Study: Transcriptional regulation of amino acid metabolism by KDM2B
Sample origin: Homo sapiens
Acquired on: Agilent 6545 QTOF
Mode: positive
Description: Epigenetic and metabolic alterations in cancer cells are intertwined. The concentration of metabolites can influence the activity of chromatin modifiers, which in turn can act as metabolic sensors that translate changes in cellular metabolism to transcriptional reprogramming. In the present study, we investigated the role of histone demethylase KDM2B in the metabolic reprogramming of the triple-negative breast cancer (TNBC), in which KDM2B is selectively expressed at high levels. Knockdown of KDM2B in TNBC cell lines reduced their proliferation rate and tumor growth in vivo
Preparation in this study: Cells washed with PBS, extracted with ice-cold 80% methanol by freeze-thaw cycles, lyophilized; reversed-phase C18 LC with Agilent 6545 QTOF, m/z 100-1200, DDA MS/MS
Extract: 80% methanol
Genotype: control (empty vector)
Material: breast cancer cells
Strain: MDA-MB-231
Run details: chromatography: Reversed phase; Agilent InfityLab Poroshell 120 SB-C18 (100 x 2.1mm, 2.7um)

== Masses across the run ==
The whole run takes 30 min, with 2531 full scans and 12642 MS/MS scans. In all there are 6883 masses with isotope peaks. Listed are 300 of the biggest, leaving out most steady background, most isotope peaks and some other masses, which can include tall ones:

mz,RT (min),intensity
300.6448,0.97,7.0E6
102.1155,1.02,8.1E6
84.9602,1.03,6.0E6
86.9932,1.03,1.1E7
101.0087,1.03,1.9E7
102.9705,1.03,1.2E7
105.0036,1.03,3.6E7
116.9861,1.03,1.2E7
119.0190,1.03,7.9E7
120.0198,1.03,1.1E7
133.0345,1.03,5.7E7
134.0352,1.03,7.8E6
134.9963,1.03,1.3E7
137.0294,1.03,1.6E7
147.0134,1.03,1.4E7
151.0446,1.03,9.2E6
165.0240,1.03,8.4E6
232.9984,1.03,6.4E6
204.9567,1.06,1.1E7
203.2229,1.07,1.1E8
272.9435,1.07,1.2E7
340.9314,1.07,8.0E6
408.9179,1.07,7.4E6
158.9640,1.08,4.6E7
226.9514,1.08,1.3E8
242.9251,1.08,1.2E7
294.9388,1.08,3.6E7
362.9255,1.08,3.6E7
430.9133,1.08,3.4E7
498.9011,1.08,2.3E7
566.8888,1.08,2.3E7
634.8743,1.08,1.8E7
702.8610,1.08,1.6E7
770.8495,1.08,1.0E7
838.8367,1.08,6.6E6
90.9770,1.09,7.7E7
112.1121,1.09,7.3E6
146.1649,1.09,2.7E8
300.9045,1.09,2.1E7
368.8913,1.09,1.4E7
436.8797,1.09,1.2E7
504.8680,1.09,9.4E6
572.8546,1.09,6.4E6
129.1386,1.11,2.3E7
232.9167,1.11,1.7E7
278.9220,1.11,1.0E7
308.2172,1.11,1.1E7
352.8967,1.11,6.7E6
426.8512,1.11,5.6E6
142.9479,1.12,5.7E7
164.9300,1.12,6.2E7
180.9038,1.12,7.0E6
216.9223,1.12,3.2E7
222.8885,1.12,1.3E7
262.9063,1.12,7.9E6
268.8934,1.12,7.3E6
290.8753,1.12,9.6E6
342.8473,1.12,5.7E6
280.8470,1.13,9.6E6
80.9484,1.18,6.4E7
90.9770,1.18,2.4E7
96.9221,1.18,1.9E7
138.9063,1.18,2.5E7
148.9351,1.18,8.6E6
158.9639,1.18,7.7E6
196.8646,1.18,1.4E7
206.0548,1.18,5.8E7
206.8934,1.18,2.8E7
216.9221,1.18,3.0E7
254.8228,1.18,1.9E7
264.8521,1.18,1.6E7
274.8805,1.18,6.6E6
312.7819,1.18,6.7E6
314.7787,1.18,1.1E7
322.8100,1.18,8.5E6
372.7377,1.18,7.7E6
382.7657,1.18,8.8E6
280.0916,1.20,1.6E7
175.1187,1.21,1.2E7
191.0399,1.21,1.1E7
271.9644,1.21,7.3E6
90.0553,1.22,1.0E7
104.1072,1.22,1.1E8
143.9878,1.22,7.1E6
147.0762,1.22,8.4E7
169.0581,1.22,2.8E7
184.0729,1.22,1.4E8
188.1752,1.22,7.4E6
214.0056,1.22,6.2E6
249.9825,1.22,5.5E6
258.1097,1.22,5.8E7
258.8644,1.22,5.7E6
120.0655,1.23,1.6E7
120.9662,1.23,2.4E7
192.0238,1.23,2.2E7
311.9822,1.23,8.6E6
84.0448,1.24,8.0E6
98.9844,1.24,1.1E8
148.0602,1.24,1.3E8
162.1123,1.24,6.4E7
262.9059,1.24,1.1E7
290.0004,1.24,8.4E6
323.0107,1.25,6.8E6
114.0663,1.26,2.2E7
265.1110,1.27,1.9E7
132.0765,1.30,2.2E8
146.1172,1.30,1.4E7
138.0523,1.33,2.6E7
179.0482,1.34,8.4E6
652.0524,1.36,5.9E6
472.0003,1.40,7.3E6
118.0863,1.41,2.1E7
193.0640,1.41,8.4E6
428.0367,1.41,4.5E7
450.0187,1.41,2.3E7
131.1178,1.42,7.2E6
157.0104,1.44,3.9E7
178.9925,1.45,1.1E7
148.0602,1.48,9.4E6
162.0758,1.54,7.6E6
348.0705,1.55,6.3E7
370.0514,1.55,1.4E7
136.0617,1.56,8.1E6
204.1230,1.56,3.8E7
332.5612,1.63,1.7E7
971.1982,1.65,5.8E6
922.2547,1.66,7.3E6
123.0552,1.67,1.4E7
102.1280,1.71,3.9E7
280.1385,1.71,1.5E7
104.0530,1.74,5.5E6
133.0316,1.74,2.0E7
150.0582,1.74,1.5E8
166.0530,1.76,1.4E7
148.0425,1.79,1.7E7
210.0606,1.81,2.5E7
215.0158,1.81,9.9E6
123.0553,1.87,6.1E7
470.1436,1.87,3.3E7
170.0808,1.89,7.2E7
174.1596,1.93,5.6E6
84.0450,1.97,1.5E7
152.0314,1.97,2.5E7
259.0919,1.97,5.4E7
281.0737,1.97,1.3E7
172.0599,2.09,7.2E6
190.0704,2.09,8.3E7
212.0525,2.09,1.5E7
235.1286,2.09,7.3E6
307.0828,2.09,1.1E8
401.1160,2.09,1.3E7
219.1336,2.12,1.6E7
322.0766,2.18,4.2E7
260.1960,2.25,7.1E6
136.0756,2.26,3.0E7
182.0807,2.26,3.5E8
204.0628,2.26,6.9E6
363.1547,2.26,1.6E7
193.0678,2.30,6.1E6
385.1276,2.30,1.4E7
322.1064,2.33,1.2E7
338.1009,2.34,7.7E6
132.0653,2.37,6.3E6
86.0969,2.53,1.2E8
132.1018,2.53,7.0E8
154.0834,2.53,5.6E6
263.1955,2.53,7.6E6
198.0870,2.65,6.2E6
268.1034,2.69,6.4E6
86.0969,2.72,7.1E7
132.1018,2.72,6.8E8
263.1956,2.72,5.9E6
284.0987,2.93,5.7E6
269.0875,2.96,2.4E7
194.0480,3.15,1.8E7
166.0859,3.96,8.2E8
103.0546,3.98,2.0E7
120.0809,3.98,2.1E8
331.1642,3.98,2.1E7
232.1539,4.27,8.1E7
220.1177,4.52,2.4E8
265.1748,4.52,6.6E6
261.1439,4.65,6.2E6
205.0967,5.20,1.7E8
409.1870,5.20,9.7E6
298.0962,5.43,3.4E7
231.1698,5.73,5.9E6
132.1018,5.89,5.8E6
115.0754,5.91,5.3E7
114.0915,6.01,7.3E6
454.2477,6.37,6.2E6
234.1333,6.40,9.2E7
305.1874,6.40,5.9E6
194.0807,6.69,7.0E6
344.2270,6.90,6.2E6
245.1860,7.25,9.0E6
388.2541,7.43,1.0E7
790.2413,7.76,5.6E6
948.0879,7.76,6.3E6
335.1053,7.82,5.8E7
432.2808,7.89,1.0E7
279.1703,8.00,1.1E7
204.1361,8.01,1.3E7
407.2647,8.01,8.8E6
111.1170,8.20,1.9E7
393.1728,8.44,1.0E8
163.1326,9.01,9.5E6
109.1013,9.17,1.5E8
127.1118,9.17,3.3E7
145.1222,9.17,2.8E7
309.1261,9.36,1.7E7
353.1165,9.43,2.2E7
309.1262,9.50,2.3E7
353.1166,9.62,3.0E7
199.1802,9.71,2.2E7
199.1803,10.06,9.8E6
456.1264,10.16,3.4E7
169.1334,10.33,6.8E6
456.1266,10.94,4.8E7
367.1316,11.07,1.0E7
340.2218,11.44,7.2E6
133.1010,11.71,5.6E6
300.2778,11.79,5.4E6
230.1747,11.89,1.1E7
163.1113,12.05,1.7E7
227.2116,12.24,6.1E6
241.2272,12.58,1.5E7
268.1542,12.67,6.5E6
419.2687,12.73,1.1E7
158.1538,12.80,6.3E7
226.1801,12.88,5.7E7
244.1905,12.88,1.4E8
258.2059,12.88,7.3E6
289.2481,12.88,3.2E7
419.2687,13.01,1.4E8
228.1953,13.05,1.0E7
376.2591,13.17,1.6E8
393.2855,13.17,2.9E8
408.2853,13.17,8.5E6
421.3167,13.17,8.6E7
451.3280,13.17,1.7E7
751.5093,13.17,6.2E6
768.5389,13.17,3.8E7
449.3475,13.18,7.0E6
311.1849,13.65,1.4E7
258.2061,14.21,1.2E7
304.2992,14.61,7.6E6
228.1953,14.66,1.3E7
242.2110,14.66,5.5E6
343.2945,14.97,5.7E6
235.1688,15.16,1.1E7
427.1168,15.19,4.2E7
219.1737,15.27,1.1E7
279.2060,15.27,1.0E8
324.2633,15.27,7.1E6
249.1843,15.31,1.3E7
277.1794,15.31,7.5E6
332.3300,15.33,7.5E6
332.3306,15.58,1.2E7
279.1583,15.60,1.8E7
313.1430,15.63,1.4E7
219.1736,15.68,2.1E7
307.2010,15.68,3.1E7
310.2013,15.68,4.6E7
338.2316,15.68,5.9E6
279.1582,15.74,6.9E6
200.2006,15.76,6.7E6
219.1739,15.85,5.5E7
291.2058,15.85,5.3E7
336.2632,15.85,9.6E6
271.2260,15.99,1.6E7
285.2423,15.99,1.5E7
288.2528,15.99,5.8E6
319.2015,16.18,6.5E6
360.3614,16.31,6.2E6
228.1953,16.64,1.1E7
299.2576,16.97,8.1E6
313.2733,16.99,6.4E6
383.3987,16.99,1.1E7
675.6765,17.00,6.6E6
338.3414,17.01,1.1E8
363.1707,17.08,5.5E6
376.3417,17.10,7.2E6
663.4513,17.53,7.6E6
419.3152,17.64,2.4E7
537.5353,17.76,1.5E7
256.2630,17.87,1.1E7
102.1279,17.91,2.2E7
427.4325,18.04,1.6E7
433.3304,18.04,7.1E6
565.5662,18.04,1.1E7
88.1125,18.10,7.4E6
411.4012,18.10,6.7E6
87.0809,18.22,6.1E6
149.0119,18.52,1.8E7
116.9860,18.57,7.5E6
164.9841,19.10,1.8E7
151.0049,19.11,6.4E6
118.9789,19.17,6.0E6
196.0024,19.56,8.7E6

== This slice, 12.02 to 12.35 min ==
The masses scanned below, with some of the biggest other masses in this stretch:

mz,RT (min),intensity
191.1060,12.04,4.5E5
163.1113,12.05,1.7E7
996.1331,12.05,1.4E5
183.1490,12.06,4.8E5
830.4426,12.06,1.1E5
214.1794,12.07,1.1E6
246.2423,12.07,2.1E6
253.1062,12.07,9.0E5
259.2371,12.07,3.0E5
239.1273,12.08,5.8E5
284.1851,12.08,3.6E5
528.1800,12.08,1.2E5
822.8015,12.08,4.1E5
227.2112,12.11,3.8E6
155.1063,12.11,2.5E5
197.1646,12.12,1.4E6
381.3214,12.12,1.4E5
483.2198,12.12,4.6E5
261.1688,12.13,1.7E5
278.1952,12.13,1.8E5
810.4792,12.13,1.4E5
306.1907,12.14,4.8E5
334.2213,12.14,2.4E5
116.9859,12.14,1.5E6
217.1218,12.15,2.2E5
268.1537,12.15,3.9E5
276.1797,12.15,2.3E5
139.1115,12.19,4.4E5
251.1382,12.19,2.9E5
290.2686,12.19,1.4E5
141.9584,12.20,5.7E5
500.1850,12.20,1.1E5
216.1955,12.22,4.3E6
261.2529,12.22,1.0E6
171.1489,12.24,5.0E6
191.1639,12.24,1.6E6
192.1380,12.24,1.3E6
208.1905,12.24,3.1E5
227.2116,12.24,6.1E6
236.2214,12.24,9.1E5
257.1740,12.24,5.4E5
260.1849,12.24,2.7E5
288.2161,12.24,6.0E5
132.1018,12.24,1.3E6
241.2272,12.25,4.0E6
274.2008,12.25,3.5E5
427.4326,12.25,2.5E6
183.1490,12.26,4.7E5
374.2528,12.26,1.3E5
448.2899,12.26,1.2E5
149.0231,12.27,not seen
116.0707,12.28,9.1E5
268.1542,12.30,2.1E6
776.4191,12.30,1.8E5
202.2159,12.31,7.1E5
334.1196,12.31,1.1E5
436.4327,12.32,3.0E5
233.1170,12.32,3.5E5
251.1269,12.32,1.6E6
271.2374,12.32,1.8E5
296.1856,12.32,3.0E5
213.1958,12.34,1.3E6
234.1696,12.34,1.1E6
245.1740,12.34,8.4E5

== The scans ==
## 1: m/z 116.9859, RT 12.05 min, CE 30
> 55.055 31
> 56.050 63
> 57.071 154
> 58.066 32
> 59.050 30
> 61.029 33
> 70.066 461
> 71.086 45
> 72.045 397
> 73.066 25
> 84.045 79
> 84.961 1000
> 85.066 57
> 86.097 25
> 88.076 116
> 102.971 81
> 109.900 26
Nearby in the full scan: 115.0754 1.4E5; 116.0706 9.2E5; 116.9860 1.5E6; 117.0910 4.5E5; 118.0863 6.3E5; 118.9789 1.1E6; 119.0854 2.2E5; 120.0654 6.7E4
Mass differences fit CH4O to 84.961.

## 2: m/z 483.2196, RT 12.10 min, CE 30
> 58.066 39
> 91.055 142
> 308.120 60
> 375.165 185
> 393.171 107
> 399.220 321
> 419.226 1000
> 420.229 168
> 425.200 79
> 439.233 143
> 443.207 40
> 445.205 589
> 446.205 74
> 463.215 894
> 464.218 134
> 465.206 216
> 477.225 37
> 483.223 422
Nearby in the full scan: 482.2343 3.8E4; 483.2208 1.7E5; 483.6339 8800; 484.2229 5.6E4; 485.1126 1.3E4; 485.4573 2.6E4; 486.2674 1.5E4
Tentative composition C26H29F2N4O3+.
Chance of each structure for C26H28F2N4O3 [M+H]+:
- CC1CN(c2c(F)c(NCc3ccccc3)c3c(=O)c(C(=O)O)cn(C4CC4)c3c2F)CC(C)N1, p=16%
- other, p=84%
Annotated peaks:
- 308.120 C18H15FN3O+ loss of C8H14FNO2
- 375.165 C19H21F2N4O2+ loss of C7H8O
- 425.200 C23H26FN4O3+ loss of C3H3F
- 439.233 C25H29F2N4O+ loss of CO2
- 463.215 C26H28FN4O3+ loss of HF
- 483.223 C26H29F2N4O3+ (precursor)

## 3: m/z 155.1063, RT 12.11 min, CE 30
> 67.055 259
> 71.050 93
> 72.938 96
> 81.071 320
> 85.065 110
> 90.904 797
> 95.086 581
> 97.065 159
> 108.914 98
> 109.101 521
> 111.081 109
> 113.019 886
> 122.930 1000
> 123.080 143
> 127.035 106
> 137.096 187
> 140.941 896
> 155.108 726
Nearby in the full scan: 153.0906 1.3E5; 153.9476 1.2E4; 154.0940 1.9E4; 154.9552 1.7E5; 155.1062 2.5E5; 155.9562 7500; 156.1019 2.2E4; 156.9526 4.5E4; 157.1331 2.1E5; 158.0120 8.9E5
Ion C9H15O2+, likely [M+H]+ of C9H14O2; structure open. Some main peaks are unassigned, so the spectrum may be mixed.

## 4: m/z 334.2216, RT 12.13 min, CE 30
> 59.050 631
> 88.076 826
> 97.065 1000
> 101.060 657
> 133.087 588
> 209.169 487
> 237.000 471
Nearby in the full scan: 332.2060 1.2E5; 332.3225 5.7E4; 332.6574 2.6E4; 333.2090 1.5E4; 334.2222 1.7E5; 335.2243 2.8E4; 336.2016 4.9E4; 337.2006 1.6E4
Tentative composition C16H32NO6+.
Annotated peaks:
- 59.050 C3H7O+
- 88.076 C4H10NO+
- 97.065 C6H9O+
- 101.060 C5H9O2+
- 133.087 C6H13O3+

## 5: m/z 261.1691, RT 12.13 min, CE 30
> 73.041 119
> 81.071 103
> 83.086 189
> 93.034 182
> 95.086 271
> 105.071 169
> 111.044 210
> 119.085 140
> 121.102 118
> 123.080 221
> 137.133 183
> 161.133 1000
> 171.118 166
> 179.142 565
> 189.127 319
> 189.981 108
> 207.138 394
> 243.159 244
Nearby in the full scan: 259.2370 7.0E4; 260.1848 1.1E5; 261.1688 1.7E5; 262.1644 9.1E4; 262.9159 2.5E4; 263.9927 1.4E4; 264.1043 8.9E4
[M+H]+ of C13H24O5; a weak lead is 3-hydroxytridecanedioic acid, O=C(O)CCCCCCCCCC(O)CC(=O)O or something close to it.
Chance of each structure for C13H24O5 [M+H]+:
- 3-hydroxytridecanedioic acid, O=C(O)CCCCCCCCCC(O)CC(=O)O, p=38%
- 2-hydroxytridecanedioic acid, O=C(O)CCCCCCCCCCC(O)C(=O)O, p=4%
- other, p=58%
Annotated peaks:
- 81.071 C6H9+ loss of C7H16O5
- 83.086 C6H11+ loss of C7H14O5
- 93.034 C6H5O+
- 95.086 C7H11+ loss of C6H14O5
- 105.071 C8H9+
- 111.044 C6H7O2+
- 119.085 C9H11+
- 121.102 C9H13+
- 123.080 C8H11O+
- 137.133 C10H17+ loss of C3H8O5
- 161.133 C12H17+
- 171.118 C13H15+
- 207.138 C13H19O2+ loss of 3 H2O
- 243.159 C13H23O4+ loss of H2O

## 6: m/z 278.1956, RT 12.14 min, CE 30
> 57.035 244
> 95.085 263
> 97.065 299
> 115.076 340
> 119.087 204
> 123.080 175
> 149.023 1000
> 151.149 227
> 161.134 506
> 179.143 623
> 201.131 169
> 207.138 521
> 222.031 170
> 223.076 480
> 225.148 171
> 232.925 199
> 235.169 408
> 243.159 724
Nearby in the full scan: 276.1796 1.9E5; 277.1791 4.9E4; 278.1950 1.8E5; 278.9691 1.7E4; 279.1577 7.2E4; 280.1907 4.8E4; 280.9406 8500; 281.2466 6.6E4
Appears at about the same time as scan 5, and the two masses fit one molecule, C13H24O5, as [M+H]+ there and [M+NH4]+ here. The ion is then C13H28NO5+.
Chance of each structure for C13H24O5 [M+NH4]+:
- 2-hydroxytridecanedioic acid, O=C(O)CCCCCCCCCCC(O)C(=O)O, p=19%
- other, p=81%
Annotated peaks:
- 57.035 C3H5O+
- 95.085 C7H11+
- 97.065 C6H9O+
- 115.076 C6H11O2+ loss of C7H17NO3
- 119.087 C9H11+
- 123.080 C8H11O+
- 151.149 C11H19+
- 161.134 C12H17+
- 207.138 C13H19O2+
- 243.159 C13H23O4+ loss of H2O + NH3

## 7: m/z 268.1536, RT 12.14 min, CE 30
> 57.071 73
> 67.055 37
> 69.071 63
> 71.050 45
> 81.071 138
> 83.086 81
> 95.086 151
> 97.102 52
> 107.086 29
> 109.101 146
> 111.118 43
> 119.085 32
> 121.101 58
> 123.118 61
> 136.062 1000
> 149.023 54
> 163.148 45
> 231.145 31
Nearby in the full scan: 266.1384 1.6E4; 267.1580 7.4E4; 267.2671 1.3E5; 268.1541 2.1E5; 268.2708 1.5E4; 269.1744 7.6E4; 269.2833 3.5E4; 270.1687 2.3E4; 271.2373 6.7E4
Tentative composition C14H22NO4+. Some main peaks are unassigned, so the spectrum may be mixed.

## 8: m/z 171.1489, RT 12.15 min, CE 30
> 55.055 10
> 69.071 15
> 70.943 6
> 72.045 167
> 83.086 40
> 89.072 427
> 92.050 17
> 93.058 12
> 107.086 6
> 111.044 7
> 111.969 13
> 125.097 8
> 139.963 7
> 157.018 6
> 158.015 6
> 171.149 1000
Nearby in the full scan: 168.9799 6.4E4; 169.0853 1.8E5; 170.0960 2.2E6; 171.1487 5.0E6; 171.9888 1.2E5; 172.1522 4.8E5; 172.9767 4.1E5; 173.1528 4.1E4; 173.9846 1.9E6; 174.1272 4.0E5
Tentatively 3-Cyclohexyl-1,1-dimethylurea, CN(C)C(=O)NC1CCCCC1 (C9H18N2O, [M+H]+).
Chance of each structure for C9H18N2O [M+H]+:
- 3-Cyclohexyl-1,1-dimethylurea, CN(C)C(=O)NC1CCCCC1, p=66%
- other, p=34%
Annotated peaks:
- 72.045 C3H6NO+ loss of C6H13N
- 83.086 C6H11+ loss of C3H8N2O
- 89.072 C3H9N2O+ loss of C6H10
- 171.149 C9H19N2O+ (precursor)

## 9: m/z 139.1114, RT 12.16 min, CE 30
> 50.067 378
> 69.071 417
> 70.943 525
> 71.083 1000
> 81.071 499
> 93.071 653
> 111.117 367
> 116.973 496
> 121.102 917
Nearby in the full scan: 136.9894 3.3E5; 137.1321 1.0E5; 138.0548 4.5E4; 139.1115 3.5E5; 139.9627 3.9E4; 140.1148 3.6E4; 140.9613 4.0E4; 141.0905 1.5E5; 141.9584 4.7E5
Composition C9H15O+; not identified further.
Chance of each structure:
- 1-methyl-1,3,3a,4,5,7a-hexahydro-2-benzofuran, CC1OCC2CCC=CC21 as [M+H]+, p=12%
- 2-methyl-2-[(E)-prop-1-enyl]cyclopentan-1-one, CC=CC1(C)CCCC1=O as [M+H]+, p=5%
- 10-oxabicyclo[7.1.0]dec-2-ene, C1=CC2OC2CCCCC1 as [M+H]+, p=4%
- -Nonanolactone, CCCCCC1CCC(=O)O1 as [M+H-H2O]+, p=4%
- other, p=75%
Annotated peaks:
- 69.071 C5H9+ loss of C4H6O
- 81.071 C6H9+ loss of C3H6O
- 93.071 C7H9+ loss of C2H6O
- 111.117 C8H15+ loss of CO
- 121.102 C9H13+ loss of H2O

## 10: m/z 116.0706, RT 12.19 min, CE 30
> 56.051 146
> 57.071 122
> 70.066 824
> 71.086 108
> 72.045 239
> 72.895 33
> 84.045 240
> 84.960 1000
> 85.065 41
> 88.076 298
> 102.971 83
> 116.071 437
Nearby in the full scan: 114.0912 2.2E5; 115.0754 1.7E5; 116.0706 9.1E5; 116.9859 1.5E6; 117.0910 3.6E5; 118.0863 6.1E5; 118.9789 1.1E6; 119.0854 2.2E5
Ion C5H10NO2+, likely [M+H]+ of C5H9NO2; structure open.
Annotated peaks:
- 57.071 C4H9+ loss of CHNO2
- 70.066 C4H8N+ loss of CH2O2
- 72.045 C3H6NO+ loss of C2H4O
- 84.045 C4H6NO+ loss of CH4O
- 88.076 C4H10NO+ loss of CO
- 116.071 C5H10NO2+ (precursor)

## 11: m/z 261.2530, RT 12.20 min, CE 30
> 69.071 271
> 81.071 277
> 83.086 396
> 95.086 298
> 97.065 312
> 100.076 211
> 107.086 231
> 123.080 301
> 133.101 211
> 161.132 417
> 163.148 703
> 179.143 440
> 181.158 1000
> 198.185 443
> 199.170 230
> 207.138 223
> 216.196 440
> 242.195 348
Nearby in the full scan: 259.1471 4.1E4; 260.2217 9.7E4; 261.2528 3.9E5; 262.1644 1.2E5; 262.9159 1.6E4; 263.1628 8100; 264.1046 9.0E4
Mass differences fit C2H7N to 216.196.

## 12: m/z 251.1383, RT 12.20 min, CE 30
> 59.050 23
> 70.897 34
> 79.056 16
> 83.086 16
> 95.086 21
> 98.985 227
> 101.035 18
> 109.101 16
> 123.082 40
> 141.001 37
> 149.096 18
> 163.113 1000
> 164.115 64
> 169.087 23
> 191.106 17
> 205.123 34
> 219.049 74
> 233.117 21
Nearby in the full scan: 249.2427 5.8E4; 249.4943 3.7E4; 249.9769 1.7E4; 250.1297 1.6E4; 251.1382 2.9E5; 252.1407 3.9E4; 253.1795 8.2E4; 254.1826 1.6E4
Formula candidates: C13H19N2O3+ 0.43. Small ions: 163.113 C11H15O+.

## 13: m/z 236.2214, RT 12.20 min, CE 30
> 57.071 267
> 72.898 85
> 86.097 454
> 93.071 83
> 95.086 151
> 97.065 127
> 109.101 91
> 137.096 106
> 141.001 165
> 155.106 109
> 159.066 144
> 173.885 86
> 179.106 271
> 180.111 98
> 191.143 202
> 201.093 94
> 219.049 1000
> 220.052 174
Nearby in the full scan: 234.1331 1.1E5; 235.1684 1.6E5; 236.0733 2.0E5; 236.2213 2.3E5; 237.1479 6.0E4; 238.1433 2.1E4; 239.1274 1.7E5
Not annotated.

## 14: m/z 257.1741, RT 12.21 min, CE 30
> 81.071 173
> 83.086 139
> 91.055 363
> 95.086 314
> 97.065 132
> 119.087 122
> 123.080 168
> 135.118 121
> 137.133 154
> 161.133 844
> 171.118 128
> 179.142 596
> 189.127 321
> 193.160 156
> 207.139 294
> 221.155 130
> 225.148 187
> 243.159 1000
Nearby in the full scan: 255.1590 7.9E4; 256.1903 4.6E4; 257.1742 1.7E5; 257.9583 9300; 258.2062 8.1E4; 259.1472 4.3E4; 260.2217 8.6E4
Tentatively the lipid FA 13:2;O2 methyl ester (C14H24O4, [M+H]+).
Annotated peaks:
- 81.071 C6H9+ loss of C8H16O4
- 83.086 C6H11+ loss of C8H14O4
- 91.055 C7H7+
- 95.086 C7H11+ loss of C7H14O4
- 97.065 C6H9O+ loss of C8H16O3
- 119.087 C9H11+
- 123.080 C8H11O+ loss of C6H14O3
- 135.118 C10H15+ loss of C4H10O4
- 137.133 C10H17+ loss of C4H8O4
- 161.133 C12H17+
- 171.118 C13H15+
- 193.160 C13H21O+ loss of CH2O2 + H2O
- 207.139 C13H19O2+
- 221.155 C14H21O2+ loss of 2 H2O
- 243.159 C13H23O4+ loss of CH2

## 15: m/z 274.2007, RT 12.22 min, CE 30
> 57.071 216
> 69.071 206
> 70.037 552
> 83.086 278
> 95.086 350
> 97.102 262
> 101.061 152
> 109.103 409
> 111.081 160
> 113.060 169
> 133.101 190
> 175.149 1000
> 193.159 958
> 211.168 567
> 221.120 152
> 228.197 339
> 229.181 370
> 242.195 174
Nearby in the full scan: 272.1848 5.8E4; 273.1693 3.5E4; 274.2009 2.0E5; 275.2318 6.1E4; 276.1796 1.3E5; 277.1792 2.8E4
Composition C14H28NO4+; not identified further.
Annotated peaks:
- 57.071 C4H9+
- 69.071 C5H9+
- 83.086 C6H11+ loss of C8H17NO4
- 95.086 C7H11+ loss of C7H17NO4
- 97.102 C7H13+ loss of C7H15NO4
- 109.103 C8H13+ loss of C6H15NO4
- 111.081 C7H11O+ loss of C7H17NO3
- 113.060 C6H9O2+ loss of C8H19NO2
- 133.101 C10H13+
- 175.149 C13H19+
- 193.159 C13H21O+
- 228.197 C13H26NO2+ loss of CH2O2
- 229.181 C13H25O3+ loss of CH3NO

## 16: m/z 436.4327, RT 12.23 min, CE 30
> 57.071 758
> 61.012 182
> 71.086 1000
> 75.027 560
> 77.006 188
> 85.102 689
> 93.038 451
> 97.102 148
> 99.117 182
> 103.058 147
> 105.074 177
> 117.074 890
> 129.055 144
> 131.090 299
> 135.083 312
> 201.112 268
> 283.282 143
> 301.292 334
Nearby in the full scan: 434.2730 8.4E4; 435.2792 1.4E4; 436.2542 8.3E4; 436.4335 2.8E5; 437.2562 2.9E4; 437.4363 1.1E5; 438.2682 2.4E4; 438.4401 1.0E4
Small ions: 129.055 C6H9O3+, 99.117 C7H15+, 97.102 C7H13+, 85.102 C6H13+, 71.086 C5H11+.

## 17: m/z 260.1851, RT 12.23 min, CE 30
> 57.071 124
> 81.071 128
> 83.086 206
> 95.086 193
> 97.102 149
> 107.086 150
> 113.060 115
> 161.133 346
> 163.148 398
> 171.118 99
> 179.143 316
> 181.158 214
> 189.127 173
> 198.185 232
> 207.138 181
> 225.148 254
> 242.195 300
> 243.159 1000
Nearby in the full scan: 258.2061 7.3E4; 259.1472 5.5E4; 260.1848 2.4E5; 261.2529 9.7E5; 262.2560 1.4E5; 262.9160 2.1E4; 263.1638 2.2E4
Ion C13H26NO4+, likely [M+NH4]+ of C13H22O4; structure open.

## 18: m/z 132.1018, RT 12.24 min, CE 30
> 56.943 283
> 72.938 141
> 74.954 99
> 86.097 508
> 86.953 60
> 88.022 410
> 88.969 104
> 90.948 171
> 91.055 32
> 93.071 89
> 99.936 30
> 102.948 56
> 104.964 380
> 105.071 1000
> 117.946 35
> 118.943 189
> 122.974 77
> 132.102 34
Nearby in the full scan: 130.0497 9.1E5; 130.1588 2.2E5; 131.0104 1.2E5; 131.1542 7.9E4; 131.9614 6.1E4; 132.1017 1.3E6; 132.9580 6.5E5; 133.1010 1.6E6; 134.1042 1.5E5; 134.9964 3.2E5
Composition C6H14NO2+; not identified further. Some main peaks are unassigned, so the spectrum may be mixed.

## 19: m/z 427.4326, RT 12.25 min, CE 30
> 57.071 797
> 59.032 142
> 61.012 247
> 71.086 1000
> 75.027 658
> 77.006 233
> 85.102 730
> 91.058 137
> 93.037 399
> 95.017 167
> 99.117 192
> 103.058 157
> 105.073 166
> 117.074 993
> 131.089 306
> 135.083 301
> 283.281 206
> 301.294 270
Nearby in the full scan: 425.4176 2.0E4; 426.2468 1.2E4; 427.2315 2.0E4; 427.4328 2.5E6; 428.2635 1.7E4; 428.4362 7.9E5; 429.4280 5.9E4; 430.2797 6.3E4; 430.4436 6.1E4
Small ions: 99.117 C7H15+, 85.102 C6H13+, 71.086 C5H11+.

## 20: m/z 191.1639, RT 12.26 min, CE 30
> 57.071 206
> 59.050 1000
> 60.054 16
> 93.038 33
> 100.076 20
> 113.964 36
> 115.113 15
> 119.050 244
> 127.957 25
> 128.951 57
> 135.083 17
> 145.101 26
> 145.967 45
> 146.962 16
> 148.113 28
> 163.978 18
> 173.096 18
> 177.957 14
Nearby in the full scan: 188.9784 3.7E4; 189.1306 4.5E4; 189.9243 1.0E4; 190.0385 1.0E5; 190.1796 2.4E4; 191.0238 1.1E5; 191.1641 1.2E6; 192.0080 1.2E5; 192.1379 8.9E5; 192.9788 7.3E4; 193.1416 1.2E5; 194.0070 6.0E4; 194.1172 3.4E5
Ion C10H23O3+, likely [M+H]+ of C10H22O3; structure open. A better scan would help confirm this.
Chance of each structure for C10H22O3 [M+H]+:
- 1-(1-butoxypropan-2-yloxy)propan-2-ol, CCCCOCC(C)OCC(C)O, p=7%
- 3-(3-butoxypropoxy)propan-1-ol, CCCCOCCCOCCCO (in silico), p=3%
- other, p=90%
Annotated peaks:
- 57.071 C4H9+ loss of C6H14O3
- 59.050 C3H7O+ loss of C7H16O2

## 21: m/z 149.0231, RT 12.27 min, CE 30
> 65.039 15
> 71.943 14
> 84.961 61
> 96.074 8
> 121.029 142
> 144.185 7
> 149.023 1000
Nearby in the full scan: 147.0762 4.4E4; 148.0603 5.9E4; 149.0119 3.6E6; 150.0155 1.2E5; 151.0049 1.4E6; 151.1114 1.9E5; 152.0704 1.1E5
Tentative composition C8H5O3+. May be an in-source fragment.
Annotated peaks:
- 65.039 C5H5+ loss of C3O3
- 121.029 C7H5O2+ loss of CO
- 149.023 C8H5O3+ (precursor)

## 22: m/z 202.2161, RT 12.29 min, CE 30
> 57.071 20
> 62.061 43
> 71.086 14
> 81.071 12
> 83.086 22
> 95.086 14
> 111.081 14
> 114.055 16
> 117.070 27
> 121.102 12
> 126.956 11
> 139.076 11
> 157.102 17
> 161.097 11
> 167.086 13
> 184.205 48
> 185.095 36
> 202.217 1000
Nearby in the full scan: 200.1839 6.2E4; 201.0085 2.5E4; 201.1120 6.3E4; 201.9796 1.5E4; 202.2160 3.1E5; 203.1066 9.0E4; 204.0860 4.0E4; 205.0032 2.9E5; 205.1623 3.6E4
Composition C12H28NO+; not identified further.

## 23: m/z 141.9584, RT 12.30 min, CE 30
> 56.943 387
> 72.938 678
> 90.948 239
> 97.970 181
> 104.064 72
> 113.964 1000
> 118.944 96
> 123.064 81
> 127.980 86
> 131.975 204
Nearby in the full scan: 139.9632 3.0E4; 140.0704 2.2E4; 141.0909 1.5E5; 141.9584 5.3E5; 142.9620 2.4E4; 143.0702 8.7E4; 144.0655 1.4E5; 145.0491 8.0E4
Reads as inorganic or metal-containing ion.

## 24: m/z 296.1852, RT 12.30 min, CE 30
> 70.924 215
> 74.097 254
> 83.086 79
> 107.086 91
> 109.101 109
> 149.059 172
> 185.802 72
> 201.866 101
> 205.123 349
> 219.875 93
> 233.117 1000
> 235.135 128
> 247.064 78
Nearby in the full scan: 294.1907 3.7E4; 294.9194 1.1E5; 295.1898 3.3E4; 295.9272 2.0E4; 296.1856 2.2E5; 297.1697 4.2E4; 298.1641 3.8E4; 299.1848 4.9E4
Composition C16H26NO4+; not identified further.

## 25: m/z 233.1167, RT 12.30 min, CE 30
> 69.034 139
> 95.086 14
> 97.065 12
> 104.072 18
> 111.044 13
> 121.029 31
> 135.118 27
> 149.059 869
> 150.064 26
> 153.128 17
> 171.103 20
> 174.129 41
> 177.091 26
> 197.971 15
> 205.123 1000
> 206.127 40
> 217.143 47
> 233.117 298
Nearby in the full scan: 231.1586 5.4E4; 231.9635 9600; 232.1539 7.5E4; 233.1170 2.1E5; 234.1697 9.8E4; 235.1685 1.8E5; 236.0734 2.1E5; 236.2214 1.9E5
Composition C14H17O3+; not identified further.
Annotated peaks:
- 69.034 C4H5O+ loss of C10H12O2
- 149.059 C9H9O2+ loss of C5H8O
- 205.123 C13H17O2+ loss of CO
- 233.117 C14H17O3+ (precursor)

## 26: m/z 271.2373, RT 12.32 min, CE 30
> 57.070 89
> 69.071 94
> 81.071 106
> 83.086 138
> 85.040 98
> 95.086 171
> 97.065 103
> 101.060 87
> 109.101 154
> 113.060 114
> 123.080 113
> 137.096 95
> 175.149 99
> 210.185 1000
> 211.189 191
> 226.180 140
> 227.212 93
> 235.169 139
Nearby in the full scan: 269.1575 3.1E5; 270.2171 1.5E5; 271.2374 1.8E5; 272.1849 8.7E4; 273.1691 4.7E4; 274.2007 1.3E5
Tentative composition C15H31N2O2+.
Annotated peaks:
- 57.070 C4H9+
- 69.071 C5H9+
- 81.071 C6H9+ loss of C9H22N2O2
- 83.086 C6H11+ loss of C9H20N2O2
- 85.040 C3H5N2O+ loss of C12H26O
- 95.086 C7H11+ loss of C8H20N2O2
- 97.065 C6H9O+ loss of C9H22N2O
- 101.060 C5H9O2+ loss of C10H22N2
- 109.101 C8H13+ loss of C7H18N2O2
- 113.060 C6H9O2+ loss of C9H22N2
- 123.080 C8H11O+
- 137.096 C9H13O+
- 175.149 C13H19+
- 210.185 C13H24NO+ loss of C2H7NO
- 227.212 C13H27N2O+ loss of C2H4O

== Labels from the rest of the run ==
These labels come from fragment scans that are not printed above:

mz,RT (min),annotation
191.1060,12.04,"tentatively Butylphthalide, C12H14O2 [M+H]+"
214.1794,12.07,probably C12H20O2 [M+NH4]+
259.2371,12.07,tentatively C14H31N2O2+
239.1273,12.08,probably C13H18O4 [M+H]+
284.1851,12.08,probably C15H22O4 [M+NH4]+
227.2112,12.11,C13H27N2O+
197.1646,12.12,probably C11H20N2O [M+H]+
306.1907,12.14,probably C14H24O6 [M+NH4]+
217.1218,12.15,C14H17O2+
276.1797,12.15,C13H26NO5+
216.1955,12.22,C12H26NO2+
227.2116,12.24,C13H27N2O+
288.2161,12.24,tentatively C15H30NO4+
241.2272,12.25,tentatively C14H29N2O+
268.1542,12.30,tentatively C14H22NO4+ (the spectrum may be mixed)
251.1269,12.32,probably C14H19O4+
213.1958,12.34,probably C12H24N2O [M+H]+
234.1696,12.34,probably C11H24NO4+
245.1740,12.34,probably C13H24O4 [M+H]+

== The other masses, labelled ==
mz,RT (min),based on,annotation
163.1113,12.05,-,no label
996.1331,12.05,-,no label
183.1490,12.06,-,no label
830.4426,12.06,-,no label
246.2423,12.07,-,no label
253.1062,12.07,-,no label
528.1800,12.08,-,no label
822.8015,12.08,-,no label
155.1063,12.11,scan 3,probably C9H14O2 [M+H]+ (the spectrum may be mixed)
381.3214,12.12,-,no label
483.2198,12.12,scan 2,tentatively C26H29F2N4O3+
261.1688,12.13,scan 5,"tentatively 3-hydroxytridecanedioic acid or an isomer, C13H24O5 [M+H]+"
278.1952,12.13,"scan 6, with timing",probably [M+NH4]+ of the molecule that gives 261.1688 (tentatively 3-hydroxytridecanedioic acid or an isomer)
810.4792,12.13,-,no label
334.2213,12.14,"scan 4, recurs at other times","tentatively C16H32NO6+ (perhaps background, or a peak's tail)"
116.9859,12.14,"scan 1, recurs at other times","no label (perhaps background, or a peak's tail)"
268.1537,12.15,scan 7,tentatively C14H22NO4+ (the spectrum may be mixed)
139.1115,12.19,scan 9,C9H15O+
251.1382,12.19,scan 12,no label
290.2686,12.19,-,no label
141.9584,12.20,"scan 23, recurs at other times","probably an inorganic or metal-containing ion (perhaps background, or a peak's tail)"
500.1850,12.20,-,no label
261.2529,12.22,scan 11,no label
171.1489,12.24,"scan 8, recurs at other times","tentatively 3-Cyclohexyl-1,1-dimethylurea, C9H18N2O [M+H]+ (perhaps background, or a peak's tail)"
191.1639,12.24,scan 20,probably C10H22O3 [M+H]+
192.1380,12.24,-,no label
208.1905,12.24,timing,probably [M+NH4]+ of the molecule that gives 191.1639 (C10H22O3)
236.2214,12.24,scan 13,no label
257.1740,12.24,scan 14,"tentatively FA 13:2;O2 methyl ester, C14H24O4 [M+H]+"
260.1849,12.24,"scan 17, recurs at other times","probably C13H22O4 [M+NH4]+ (perhaps background, or a peak's tail)"
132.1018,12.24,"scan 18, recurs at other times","probably C6H14NO2+ (the spectrum may be mixed) (perhaps background, or a peak's tail)"
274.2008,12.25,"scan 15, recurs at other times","C14H28NO4+ (perhaps background, or a peak's tail)"
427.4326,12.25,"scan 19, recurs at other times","no label (perhaps background, or a peak's tail)"
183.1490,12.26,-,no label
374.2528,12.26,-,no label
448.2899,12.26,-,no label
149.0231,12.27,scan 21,"tentatively C8H5O3+ (not in the survey scan, so doubtful)"
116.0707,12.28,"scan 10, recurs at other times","probably C5H9NO2 [M+H]+ (perhaps background, or a peak's tail)"
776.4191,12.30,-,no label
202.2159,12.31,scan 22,probably C12H28NO+
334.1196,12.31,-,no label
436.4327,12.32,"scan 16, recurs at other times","no label (perhaps background, or a peak's tail)"
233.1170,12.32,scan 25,C14H17O3+
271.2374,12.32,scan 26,tentatively C15H31N2O2+
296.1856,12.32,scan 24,probably C16H26NO4+

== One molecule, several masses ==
- At 12.13 min, 2 masses probably come from one molecule, tentatively 3-hydroxytridecanedioic acid or an isomer (C13H24O5): 261.1688 [M+H]+ and 278.1952 [M+NH4]+.
- At 12.24 min, 2 masses probably come from one molecule, C10H22O3: 191.1639 [M+H]+ and 208.1905 [M+NH4]+.